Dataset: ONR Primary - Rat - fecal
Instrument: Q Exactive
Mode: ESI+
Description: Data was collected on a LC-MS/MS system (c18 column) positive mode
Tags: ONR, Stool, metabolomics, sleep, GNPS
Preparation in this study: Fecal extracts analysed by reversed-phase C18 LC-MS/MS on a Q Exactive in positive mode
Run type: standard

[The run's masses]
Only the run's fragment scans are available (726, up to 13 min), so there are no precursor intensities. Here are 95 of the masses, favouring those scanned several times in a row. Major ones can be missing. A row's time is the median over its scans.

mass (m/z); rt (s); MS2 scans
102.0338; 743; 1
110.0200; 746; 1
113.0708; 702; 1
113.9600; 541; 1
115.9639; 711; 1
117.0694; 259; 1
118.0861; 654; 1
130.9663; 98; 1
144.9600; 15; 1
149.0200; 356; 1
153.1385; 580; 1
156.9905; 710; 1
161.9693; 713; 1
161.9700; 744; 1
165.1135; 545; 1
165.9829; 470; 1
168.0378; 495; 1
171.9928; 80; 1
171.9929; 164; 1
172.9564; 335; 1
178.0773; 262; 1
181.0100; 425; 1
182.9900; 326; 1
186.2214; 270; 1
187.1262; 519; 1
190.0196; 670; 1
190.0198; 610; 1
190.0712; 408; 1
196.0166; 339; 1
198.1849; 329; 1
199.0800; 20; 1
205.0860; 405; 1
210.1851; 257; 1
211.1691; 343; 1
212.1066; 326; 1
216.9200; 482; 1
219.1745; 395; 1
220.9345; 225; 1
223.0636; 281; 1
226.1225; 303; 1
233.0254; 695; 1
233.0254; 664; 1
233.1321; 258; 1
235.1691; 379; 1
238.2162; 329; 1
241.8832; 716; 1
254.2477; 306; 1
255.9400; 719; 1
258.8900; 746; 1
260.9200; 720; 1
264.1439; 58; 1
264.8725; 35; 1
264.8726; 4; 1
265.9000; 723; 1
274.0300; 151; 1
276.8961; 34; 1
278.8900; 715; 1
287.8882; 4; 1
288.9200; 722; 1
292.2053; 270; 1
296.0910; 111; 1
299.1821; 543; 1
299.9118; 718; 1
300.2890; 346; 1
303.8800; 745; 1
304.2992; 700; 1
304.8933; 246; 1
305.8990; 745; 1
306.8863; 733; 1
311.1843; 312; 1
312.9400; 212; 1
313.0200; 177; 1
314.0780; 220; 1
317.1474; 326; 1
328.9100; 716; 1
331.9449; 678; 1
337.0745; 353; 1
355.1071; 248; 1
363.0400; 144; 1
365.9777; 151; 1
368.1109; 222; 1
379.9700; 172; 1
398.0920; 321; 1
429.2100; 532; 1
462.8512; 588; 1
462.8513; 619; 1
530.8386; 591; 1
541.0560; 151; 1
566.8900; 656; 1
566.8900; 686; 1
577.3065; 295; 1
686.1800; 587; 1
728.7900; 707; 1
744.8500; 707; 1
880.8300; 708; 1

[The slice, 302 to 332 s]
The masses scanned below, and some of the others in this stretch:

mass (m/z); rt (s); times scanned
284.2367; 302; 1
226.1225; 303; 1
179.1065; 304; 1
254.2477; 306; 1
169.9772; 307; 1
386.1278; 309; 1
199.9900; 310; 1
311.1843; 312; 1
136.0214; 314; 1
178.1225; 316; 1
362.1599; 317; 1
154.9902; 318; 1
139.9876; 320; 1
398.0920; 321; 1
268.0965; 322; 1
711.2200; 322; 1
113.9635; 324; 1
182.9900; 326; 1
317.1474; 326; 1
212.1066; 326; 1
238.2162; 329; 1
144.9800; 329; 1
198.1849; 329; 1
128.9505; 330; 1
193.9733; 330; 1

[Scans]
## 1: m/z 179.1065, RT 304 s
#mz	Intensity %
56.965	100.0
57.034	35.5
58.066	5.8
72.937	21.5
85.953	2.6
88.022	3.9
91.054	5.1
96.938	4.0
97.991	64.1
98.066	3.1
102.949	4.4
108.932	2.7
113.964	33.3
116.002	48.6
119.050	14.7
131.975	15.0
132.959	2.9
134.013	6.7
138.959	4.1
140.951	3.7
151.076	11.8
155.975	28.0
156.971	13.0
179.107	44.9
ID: The ion is C11H15O2+. This scan alone may not settle the call. Much of the strong signal is not assigned to this ion.

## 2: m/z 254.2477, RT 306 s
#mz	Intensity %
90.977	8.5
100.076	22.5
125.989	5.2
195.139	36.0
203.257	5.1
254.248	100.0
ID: Ion formula probably C16H32NO+.

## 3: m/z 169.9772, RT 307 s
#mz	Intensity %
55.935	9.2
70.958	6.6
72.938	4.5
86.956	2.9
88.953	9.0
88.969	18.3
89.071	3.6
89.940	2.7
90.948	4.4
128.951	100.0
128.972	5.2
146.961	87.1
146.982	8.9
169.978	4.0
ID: Likely inorganic or metal-containing ion.

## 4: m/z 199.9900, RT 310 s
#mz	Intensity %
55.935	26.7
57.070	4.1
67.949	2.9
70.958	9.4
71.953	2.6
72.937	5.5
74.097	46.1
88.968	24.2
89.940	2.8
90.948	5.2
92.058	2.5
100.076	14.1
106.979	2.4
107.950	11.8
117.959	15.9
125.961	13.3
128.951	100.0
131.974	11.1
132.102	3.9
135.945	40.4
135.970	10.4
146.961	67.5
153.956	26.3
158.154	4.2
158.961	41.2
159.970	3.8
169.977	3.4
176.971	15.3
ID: Likely inorganic or metal-containing ion.

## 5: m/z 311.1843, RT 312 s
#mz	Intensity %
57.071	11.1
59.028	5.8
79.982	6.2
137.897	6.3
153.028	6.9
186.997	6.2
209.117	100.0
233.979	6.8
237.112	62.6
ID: Ion formula probably C17H27O5+. This spectrum alone may not be enough to confirm it.
Assigned peaks: 57.071: C4H9+ | 209.117: C12H17O3+ | 237.112: C13H17O4+ (C4H10O lost)

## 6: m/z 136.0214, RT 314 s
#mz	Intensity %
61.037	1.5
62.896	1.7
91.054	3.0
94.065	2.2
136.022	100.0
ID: Ion formula probably C7H6NS+.

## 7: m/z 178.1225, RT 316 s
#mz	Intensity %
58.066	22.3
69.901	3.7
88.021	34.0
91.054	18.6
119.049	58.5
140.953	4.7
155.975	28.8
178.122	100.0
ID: The ion is C11H16NO+.
Assigned peaks: 58.066: C3H8N+ | 91.054: C7H7+ (C4H9NO lost) | 119.049: C8H7O+ (C3H9N lost) | 178.122: precursor
Possible structures for C11H16NO [M]+ (probability): trimethyl(phenacyl)azanium, C[N+](C)(C)CC(=O)c1ccccc1, p=23% | (3-formylphenyl)methyl-trimethylazanium, C[N+](C)(C)Cc1cccc(C=O)c1, p=18% | (2-formylphenyl)methyl-trimethylazanium, C[N+](C)(C)Cc1ccccc1C=O, p=17% | (4-formylphenyl)methyl-trimethylazanium, C[N+](C)(C)Cc1ccc(C=O)cc1, p=4% | something else, p=38%

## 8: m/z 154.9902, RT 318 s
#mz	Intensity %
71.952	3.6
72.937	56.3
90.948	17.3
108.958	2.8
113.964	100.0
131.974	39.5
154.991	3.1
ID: Likely inorganic or metal-containing ion.

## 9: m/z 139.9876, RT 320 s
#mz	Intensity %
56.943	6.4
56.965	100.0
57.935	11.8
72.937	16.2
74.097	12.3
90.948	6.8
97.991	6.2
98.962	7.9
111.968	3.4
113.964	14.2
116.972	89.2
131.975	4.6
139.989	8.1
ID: Likely inorganic or metal-containing ion.

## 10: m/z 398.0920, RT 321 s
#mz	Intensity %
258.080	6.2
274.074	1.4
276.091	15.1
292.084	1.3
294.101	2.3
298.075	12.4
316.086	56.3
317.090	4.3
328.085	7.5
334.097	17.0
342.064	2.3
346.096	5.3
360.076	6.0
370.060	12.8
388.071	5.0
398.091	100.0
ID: Losses from the precursor: C2H4 to 370.060.

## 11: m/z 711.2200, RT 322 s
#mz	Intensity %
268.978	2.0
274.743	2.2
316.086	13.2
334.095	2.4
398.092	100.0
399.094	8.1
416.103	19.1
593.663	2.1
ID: Ranked ion formulas (unconfirmed): C26H39N4O19+ 0.12.

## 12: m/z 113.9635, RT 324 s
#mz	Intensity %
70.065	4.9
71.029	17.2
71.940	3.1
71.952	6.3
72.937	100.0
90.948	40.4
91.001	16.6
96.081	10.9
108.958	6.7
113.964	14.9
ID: Probably not a sample metabolite as such: iron adduct ion, FeC2H4NO+.

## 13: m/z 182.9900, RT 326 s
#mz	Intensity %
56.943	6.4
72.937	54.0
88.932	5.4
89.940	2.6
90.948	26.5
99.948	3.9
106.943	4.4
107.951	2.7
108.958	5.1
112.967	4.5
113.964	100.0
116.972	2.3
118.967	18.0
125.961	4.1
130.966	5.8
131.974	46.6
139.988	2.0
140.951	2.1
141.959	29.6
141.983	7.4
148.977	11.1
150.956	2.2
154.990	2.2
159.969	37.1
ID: Likely inorganic or metal-containing ion.

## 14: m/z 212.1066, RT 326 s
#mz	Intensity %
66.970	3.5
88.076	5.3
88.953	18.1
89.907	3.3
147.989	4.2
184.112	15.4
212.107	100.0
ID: Ion formula probably C14H14NO+.

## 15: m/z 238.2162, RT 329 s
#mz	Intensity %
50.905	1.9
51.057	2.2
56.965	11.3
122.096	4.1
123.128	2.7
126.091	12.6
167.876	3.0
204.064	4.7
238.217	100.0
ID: Ion formula probably C15H28NO+.

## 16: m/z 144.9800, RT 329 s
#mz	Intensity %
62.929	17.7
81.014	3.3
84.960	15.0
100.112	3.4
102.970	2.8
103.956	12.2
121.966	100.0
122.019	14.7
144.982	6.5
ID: Likely inorganic or metal-containing ion.

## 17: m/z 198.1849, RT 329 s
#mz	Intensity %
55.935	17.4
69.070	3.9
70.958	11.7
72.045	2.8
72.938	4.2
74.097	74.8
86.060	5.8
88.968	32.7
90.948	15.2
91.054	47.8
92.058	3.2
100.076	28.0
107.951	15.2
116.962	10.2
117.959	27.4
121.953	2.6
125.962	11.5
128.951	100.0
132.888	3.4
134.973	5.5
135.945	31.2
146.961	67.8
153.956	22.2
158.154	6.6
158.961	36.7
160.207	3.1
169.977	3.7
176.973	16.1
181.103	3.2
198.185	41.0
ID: Ion C12H24NO+, likely [M+H]+ of C12H23NO; structure open. Much of the strong signal is not assigned to this ion.

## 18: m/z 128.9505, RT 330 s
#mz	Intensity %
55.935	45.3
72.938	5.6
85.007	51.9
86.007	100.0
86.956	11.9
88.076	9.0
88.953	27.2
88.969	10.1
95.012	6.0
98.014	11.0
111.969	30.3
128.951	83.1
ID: Likely inorganic or metal-containing ion.

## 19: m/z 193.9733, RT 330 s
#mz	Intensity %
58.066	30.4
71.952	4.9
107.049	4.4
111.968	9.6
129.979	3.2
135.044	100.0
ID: Likely inorganic or metal-containing ion. This scan alone may not settle the call.

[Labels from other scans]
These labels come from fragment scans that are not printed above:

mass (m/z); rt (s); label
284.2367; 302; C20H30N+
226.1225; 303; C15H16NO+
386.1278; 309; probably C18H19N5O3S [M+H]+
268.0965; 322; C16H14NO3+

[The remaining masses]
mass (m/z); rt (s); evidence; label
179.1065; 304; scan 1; probably C11H15O2+ (the spectrum may be mixed)
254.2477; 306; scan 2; tentatively C16H32NO+
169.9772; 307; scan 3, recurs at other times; probably an inorganic or metal-containing ion (perhaps background, or a peak's tail)
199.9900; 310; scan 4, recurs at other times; probably an inorganic or metal-containing ion (perhaps background, or a peak's tail)
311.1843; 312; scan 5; tentatively C17H27O5+
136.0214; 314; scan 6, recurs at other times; tentatively C7H6NS+ (perhaps background, or a peak's tail)
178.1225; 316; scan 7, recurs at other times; C11H16NO+ (perhaps background, or a peak's tail)
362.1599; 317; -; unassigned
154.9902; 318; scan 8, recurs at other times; probably an inorganic or metal-containing ion (perhaps background, or a peak's tail)
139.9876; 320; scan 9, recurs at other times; probably an inorganic or metal-containing ion (perhaps background, or a peak's tail)
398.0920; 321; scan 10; unassigned
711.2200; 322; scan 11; unassigned
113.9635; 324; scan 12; probably an iron adduct ion
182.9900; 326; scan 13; probably an inorganic or metal-containing ion
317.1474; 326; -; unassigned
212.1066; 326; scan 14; tentatively C14H14NO+
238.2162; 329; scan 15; tentatively C15H28NO+
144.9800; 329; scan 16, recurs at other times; probably an inorganic or metal-containing ion (perhaps background, or a peak's tail)
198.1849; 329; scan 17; probably C12H23NO [M+H]+ (the spectrum may be mixed)
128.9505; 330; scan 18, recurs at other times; probably an inorganic or metal-containing ion (perhaps background, or a peak's tail)
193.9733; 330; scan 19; probably an inorganic or metal-containing ion